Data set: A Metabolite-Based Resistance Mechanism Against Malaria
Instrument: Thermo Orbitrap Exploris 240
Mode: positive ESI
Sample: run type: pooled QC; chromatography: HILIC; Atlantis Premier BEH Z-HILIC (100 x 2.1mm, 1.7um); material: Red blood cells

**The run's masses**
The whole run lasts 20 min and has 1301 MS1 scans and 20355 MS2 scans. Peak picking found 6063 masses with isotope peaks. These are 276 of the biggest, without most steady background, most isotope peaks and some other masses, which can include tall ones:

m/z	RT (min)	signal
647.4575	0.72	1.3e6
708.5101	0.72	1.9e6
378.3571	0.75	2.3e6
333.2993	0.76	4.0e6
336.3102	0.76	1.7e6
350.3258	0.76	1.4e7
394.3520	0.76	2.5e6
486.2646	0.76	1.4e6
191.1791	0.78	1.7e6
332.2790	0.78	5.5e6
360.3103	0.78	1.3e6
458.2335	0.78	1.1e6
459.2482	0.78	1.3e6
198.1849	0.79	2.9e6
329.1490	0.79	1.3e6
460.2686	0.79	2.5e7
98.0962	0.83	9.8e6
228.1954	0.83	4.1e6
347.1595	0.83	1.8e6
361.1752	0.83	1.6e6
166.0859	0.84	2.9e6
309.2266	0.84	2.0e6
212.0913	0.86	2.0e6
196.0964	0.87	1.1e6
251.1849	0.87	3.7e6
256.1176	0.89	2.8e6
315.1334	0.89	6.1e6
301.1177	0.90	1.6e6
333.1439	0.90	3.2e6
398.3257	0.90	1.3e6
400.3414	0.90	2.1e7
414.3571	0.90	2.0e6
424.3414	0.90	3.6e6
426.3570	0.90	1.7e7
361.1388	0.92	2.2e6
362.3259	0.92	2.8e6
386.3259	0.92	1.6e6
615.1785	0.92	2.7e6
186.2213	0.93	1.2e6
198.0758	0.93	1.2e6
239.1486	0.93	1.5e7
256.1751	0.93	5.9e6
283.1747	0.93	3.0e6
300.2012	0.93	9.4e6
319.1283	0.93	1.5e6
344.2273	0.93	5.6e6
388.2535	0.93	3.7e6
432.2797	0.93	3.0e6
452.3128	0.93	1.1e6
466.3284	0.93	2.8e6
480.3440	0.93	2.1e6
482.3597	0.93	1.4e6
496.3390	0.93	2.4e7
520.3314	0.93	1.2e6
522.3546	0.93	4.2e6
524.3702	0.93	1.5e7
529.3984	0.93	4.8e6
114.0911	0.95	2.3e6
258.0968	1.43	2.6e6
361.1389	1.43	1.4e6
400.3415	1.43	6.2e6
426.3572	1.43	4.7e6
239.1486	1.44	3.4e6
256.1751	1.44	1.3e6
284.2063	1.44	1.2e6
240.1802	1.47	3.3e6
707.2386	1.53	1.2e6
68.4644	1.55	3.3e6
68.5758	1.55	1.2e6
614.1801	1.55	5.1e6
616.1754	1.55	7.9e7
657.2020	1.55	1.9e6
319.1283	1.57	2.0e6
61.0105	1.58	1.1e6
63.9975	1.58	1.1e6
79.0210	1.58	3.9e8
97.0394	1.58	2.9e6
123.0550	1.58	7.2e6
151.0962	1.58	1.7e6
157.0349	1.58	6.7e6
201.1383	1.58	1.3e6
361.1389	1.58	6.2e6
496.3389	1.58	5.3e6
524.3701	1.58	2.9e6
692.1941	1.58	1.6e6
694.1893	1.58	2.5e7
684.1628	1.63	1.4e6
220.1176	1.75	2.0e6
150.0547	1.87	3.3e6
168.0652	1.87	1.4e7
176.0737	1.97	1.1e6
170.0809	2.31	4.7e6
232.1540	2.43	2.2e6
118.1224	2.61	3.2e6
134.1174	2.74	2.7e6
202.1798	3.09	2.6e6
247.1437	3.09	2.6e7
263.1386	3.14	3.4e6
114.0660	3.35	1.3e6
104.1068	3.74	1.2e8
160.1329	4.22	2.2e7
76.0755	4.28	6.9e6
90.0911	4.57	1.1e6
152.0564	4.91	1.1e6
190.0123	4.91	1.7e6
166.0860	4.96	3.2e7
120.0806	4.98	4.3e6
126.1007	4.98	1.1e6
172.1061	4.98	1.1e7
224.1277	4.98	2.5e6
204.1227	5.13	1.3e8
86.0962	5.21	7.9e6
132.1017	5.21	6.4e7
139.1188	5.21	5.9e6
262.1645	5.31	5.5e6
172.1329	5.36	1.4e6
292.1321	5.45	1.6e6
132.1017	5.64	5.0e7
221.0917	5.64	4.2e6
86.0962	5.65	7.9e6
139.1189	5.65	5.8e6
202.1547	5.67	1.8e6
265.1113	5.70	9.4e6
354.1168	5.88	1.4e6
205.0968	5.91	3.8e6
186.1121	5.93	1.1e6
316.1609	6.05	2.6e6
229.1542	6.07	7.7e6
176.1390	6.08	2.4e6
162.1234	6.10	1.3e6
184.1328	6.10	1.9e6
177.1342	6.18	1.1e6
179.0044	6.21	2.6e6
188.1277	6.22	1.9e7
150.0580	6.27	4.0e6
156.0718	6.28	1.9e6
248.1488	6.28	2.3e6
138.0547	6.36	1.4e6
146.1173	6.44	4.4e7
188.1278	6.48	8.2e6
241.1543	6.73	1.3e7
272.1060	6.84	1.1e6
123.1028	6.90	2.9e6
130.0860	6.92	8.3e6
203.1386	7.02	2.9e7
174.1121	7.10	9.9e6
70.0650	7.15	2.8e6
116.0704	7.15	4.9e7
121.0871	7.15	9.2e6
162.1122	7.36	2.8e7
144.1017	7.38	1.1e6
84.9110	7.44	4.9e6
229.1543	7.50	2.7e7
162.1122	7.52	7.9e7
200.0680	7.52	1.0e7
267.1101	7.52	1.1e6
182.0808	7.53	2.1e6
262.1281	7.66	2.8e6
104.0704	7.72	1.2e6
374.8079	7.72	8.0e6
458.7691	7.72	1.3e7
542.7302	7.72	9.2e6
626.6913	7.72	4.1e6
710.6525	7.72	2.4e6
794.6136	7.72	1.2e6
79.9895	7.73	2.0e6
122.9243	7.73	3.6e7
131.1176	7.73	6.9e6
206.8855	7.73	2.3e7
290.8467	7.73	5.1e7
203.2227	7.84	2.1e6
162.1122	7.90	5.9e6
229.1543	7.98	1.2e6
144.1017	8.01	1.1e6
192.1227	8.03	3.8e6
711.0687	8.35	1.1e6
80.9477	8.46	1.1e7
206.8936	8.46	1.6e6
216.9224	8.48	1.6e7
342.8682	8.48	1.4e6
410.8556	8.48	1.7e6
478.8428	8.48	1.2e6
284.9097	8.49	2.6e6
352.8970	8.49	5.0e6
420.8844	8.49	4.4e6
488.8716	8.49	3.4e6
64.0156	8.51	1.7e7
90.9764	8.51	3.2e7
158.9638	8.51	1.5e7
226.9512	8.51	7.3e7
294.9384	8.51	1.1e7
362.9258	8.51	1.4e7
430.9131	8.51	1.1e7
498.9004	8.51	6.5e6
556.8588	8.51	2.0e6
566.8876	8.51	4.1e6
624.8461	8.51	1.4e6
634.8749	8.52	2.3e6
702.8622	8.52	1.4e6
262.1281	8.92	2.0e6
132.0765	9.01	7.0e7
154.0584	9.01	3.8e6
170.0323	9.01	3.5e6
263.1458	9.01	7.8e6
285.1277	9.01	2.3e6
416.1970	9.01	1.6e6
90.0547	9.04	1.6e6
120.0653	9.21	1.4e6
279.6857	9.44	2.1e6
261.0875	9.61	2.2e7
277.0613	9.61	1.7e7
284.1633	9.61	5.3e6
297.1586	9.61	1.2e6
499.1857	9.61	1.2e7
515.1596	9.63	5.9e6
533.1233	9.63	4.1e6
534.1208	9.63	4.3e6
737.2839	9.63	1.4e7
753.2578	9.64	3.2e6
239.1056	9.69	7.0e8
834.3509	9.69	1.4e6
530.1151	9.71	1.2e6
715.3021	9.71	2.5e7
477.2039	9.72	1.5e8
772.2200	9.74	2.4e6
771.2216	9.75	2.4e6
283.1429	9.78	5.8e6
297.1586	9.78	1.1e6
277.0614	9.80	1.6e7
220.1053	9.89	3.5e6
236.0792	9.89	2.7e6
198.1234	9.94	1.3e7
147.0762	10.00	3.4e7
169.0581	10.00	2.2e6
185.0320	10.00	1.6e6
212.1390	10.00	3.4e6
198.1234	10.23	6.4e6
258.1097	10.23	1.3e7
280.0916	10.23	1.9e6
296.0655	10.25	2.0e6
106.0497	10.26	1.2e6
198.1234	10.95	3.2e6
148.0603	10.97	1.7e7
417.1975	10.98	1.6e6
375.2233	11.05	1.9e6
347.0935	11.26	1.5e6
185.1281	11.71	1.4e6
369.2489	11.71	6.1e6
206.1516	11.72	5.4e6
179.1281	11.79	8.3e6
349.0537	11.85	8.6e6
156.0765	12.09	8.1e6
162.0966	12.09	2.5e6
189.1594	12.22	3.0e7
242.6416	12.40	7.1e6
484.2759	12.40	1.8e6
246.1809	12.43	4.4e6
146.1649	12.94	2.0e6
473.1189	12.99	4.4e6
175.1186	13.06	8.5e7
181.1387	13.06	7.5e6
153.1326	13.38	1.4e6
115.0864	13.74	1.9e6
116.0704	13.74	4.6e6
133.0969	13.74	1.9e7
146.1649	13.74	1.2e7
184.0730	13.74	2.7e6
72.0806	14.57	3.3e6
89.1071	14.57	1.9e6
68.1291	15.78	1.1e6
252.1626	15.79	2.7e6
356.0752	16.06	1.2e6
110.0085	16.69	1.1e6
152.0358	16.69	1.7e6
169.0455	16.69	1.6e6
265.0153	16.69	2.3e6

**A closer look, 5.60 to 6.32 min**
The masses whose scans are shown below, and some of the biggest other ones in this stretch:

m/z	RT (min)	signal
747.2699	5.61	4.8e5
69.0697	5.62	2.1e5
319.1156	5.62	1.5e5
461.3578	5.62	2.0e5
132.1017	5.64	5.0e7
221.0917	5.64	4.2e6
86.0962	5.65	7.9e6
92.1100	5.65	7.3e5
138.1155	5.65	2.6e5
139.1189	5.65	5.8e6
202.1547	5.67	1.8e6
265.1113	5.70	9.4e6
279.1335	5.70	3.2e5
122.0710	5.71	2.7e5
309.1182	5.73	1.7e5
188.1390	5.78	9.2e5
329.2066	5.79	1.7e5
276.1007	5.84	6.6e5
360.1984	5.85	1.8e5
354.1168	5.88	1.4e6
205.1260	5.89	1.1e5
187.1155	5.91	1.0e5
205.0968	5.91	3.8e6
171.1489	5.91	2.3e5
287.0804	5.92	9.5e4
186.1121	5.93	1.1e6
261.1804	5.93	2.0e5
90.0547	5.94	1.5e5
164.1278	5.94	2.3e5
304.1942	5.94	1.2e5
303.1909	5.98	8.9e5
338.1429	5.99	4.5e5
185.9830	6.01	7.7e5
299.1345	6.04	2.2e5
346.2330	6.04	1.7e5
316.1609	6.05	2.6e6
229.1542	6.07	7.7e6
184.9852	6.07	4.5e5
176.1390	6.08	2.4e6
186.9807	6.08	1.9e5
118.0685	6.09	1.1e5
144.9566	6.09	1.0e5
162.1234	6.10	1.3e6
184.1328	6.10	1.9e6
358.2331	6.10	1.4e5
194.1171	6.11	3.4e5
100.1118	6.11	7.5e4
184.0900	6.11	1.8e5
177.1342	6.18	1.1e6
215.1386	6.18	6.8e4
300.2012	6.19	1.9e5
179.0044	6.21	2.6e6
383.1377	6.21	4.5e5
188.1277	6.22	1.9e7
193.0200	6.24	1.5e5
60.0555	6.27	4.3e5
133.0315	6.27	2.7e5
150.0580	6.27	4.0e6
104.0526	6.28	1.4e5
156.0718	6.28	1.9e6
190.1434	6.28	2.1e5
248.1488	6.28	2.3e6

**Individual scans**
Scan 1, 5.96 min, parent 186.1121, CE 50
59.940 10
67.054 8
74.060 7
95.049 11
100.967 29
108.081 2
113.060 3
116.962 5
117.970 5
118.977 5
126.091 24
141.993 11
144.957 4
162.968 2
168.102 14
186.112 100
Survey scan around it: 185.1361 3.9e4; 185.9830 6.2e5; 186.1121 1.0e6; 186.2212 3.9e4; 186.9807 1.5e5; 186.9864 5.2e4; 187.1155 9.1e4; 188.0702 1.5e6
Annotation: The ion is C9H16NO3+. This scan alone may not settle the call.

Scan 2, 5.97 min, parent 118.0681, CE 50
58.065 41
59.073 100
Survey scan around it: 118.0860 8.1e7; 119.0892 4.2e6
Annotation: Best ion formula, uncertain: C5H12NS+. Estimated probability 0.59. The spectrum may be mixed.
Peak assignments: 58.065 = C3H8N+ (loss of C2H4S)

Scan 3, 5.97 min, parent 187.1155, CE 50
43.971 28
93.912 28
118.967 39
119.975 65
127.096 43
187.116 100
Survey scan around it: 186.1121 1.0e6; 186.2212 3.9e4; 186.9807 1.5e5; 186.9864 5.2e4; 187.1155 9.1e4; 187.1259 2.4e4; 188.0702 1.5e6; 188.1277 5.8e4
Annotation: Best ion formula, uncertain: C9H16NO3+. What was isolated is the M+1 isotope of that ion. The spectrum may be mixed.

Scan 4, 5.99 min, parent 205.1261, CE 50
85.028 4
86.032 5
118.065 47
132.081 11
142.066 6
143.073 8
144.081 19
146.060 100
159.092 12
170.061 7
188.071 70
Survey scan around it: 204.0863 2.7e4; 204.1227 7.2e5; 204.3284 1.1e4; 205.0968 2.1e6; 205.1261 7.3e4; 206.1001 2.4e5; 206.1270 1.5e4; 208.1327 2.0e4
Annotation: The ion is C9H18NO4+. What was isolated is the M+1 isotope of that ion. The spectrum may be mixed.

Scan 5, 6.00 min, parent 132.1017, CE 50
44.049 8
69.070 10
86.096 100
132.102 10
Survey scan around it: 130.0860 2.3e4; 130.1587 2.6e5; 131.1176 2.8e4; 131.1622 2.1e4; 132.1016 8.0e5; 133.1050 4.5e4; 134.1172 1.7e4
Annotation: [M+H]+ of C6H13NO2; probably Leucine, CC(C)CC(N)C(=O)O or a near isomer. Estimated probability 0.82. Class: Carboxylic acids and derivatives.
Peak assignments: 44.049 = C2H6N+ (loss of C4H8O2) | 69.070 = C5H9+ (loss of CH5NO2) | 86.096 = C5H12N+ (loss of CH2O2) | 132.102 = precursor

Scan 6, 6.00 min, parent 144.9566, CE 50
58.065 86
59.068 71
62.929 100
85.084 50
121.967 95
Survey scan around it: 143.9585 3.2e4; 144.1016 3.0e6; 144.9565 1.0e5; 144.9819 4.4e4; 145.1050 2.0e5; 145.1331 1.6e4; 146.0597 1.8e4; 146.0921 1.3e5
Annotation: Reads as inorganic or metal-containing ion. This scan alone may not settle the call. Estimated probability 0.78. The spectrum may be mixed.

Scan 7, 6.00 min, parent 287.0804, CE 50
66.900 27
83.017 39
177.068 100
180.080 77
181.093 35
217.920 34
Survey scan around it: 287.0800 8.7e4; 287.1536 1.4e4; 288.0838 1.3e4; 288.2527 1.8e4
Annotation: Best ion formula, uncertain: C9H21O6P2+. This scan alone may not settle the call. Much of the strong signal is not assigned to this ion.

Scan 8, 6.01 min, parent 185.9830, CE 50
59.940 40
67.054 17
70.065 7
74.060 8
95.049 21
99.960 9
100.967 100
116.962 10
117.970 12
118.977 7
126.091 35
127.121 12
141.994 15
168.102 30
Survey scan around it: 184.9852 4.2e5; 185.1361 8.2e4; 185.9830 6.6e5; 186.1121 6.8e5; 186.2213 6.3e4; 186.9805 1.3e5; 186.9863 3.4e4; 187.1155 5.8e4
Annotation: Reads as inorganic or metal-containing ion. This scan alone may not settle the call. Estimated probability 0.78. The spectrum may be mixed.

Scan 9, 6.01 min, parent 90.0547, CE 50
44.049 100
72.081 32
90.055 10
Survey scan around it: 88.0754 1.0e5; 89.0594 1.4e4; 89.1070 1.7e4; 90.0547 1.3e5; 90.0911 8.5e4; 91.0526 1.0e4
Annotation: [M+H]+ of C3H7NO2; best candidate, uncertain: Alanine, CC(N)C(=O)O. Estimated probability 0.51. Class: Carboxylic acids and derivatives.
Candidates for C3H7NO2 [M+H]+, with the chance of each: Alanine, CC(N)C(=O)O, p=51% | Sarcosine, CNCC(=O)O, p=13% | something else, p=36%
Peak assignments: 44.049 = C2H6N+ (loss of CH2O2) | 90.055 = precursor

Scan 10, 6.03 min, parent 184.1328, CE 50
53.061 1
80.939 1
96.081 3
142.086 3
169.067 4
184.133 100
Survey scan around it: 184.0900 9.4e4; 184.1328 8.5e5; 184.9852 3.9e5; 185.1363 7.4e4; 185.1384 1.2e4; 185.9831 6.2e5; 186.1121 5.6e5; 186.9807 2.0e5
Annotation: Best ion formula, uncertain: C10H18NO2+.

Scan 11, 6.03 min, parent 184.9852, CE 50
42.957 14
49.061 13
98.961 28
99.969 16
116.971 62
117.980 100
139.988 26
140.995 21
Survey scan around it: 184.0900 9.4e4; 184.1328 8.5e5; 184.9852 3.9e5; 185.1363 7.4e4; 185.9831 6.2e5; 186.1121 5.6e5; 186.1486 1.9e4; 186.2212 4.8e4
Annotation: Reads as inorganic or metal-containing ion. Estimated probability 0.80.

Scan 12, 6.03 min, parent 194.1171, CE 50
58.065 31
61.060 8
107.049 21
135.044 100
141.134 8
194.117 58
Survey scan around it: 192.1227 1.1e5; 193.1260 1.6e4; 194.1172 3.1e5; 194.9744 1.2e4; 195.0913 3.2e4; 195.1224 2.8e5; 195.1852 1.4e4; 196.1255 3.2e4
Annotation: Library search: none. Formula: undetermined. Precursor loses C3H9N to 135.044.

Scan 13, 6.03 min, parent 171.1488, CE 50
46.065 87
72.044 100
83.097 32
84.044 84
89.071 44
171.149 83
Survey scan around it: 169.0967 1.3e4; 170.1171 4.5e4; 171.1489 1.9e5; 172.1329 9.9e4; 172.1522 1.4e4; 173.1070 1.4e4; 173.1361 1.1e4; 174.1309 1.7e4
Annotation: Likely formula C9H18N2O ([M+H]+, ion C9H19N2O+). Estimated probability 0.84. Class: Organic carbonic acids and derivatives.
Peak assignments: 46.065 = C2H8N+ | 72.044 = C3H6NO+ (loss of C6H13N) | 84.044 = C4H6NO+ (loss of C5H13N) | 89.071 = C3H9N2O+ (loss of C6H10) | 171.149 = precursor

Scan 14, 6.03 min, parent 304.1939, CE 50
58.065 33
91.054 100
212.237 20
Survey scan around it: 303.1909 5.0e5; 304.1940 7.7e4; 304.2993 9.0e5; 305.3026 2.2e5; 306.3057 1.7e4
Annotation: Best ion formula, uncertain: C14H27N2O5+. What was isolated is the M+1 isotope of that ion. Estimated probability 0.89. The spectrum may be mixed.

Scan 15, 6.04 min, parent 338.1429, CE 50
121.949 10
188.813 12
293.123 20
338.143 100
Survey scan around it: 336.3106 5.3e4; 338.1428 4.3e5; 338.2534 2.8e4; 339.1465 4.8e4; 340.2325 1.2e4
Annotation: The ion is C12H21N5NaO5+. This scan alone may not settle the call.

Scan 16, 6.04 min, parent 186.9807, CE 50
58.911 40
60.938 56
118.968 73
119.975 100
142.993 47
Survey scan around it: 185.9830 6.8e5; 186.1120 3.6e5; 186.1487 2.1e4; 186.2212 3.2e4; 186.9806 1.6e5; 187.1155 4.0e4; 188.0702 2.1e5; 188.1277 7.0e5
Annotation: Reads as inorganic or metal-containing ion. Estimated probability 0.65.

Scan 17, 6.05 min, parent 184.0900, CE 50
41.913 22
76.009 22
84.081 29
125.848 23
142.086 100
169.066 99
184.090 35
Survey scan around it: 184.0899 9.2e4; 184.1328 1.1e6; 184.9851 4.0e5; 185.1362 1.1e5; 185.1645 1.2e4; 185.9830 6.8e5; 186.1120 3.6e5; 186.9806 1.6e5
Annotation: Best ion formula, uncertain: C8H14N3S+. Estimated probability 0.76. The spectrum may be mixed.
Peak assignments: 84.081 = C5H10N+ | 169.066 = C7H11N3S+• | 184.090 = precursor

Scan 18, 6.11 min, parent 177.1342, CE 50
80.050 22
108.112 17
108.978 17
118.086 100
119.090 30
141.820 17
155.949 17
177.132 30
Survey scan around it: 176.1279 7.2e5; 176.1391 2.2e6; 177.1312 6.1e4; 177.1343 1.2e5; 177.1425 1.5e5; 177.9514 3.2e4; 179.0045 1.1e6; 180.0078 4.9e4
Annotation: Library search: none. Formula: undetermined. The spectrum may be mixed.

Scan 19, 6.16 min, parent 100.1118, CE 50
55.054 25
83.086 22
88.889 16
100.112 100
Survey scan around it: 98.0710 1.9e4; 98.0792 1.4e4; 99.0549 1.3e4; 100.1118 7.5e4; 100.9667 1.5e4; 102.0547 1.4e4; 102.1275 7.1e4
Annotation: The ion is C6H14N+. Estimated probability 1.00.
Peak assignments: 55.054 = C4H7+ (loss of C2H7N) | 83.086 = C6H11+ (loss of NH3) | 100.112 = precursor

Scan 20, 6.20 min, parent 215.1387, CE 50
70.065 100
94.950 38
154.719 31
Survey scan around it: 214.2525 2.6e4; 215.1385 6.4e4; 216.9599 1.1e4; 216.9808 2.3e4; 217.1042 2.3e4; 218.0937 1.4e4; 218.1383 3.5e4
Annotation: The ion is C10H19N2O3+. This scan alone may not settle the call. Estimated probability 0.95.
Peak assignments: 70.065 = C4H8N+

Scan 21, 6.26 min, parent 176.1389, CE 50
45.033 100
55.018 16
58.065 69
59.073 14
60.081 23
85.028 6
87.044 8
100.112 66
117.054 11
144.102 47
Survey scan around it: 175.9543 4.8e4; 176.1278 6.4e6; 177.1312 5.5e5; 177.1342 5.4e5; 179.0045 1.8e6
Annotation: Best ion formula, uncertain: C7H18N3O2+. This scan alone may not settle the call. Estimated probability 0.81. The spectrum may be mixed.
Peak assignments: 45.033 = C2H5O+ | 55.018 = C3H3O+ | 58.065 = C3H8N+ | 60.081 = C3H10N+ | 85.028 = C4H5O2+ | 87.044 = C4H7O2+ (loss of C3H11N3) | 100.112 = C6H14N+ (loss of CH4N2O2)

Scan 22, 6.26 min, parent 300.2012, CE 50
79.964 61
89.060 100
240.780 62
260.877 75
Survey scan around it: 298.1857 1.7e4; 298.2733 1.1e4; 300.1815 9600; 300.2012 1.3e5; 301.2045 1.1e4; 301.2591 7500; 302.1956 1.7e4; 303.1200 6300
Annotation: Best ion formula, uncertain: C12H30NO7+. This scan alone may not settle the call. Much of the strong signal is not assigned to this ion.

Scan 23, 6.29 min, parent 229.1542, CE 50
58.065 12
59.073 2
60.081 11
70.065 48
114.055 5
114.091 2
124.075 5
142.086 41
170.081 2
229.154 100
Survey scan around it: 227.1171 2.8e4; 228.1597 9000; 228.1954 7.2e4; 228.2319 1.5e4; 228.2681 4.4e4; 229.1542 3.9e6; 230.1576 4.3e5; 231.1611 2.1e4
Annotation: [M]+ of C11H21N2O3; best candidate, uncertain: Tmap, CC(C(=O)N1CCCC1C(=O)[O-])[N+](C)(C)C. Estimated probability 0.70. Class: Carboxylic acids and derivatives.
Candidates for C11H20N2O3 [M]+, with the chance of each: Tmap, CC(C(=O)N1CCCC1C(=O)[O-])[N+](C)(C)C, p=70% | something else, p=30%
Peak assignments: 58.065 = C3H8N+ | 60.081 = C3H10N+ | 70.065 = C4H8N+ | 114.055 = C5H8NO2+ | 114.091 = C6H12NO+ | 124.075 = C7H10NO+ | 142.086 = C7H12NO2+ (loss of C4H9NO) | 170.081 = C8H12NO3+ (loss of C3H9N) | 229.154 = precursor

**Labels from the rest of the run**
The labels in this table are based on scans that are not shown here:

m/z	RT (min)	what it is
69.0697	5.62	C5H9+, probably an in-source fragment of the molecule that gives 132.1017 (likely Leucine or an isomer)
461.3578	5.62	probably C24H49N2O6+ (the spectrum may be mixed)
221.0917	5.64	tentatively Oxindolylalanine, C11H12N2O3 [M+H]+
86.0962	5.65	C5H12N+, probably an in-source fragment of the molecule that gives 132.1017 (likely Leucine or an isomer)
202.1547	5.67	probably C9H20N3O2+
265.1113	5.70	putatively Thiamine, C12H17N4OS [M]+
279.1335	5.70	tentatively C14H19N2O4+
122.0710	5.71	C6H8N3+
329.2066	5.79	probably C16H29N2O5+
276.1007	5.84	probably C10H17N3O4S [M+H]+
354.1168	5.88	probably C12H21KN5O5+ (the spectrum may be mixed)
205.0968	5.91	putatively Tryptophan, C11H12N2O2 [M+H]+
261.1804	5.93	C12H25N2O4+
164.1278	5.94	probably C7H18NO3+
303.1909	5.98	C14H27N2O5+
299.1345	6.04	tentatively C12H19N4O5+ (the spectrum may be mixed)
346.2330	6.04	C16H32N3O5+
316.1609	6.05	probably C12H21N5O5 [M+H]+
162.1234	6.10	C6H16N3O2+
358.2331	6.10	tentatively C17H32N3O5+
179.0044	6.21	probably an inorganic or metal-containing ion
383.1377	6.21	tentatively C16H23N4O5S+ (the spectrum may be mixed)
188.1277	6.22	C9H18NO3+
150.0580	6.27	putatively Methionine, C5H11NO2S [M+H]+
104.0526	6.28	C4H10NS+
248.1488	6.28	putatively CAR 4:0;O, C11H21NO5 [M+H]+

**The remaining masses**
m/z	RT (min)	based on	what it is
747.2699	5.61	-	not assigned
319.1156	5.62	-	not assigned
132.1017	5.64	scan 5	likely Leucine or an isomer, C6H13NO2 [M+H]+
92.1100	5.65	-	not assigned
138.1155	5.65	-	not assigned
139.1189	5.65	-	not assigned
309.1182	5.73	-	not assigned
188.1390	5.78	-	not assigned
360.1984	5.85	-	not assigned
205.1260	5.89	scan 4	perhaps an isotope peak of C9H18NO4+
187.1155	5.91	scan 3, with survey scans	probably an isotope peak of 186.1121
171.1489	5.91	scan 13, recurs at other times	probably C9H18N2O [M+H]+ (perhaps background, or a peak's tail)
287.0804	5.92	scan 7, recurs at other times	tentatively C9H21O6P2+ (the spectrum may be mixed) (perhaps background, or a peak's tail)
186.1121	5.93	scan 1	probably C9H16NO3+
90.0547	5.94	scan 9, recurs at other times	tentatively Alanine, C3H7NO2 [M+H]+ (perhaps background, or a peak's tail)
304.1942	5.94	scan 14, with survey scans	probably an isotope peak of 303.1909
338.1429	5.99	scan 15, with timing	probably [M+Na]+ of the molecule that gives 316.1609 (C12H21N5O5)
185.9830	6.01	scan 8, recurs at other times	probably an inorganic or metal-containing ion (perhaps background, or a peak's tail)
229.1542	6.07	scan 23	tentatively Tmap, C11H21N2O3 [M]+
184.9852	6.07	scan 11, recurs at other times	probably an inorganic or metal-containing ion (perhaps background, or a peak's tail)
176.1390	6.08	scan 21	tentatively C7H18N3O2+ (the spectrum may be mixed)
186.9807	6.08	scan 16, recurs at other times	probably an inorganic or metal-containing ion (perhaps background, or a peak's tail)
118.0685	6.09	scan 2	tentatively C5H12NS+ (the spectrum may be mixed)
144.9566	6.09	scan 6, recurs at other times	probably an inorganic or metal-containing ion (perhaps background, or a peak's tail)
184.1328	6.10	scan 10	tentatively C10H18NO2+
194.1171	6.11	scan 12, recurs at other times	not assigned (perhaps background, or a peak's tail)
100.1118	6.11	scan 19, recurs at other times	C6H14N+ (perhaps background, or a peak's tail)
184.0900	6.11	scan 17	tentatively C8H14N3S+ (the spectrum may be mixed)
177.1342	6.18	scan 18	not assigned
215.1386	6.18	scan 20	probably C10H19N2O3+
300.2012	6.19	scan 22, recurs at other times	tentatively C12H30NO7+ (the spectrum may be mixed) (perhaps background, or a peak's tail)
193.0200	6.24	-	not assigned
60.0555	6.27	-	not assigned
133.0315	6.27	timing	probably [M+H-NH3]+ of the molecule that gives 150.0580 (putatively Methionine)
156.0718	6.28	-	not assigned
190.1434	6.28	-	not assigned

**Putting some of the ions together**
- At 5.64 min, 3 masses probably come from one molecule, likely Leucine or an isomer (C6H13NO2): 132.1017 [M+H]+, 69.0697 fragment and 86.0962 fragment.
- At 6.05 min, 2 masses probably come from one molecule, C12H21N5O5: 316.1609 [M+H]+ and 338.1429 [M+Na]+.
- At 6.27 min, 2 masses probably come from one molecule, putatively Methionine (C5H11NO2S): 150.0580 [M+H]+ and 133.0315 [M+H-NH3]+.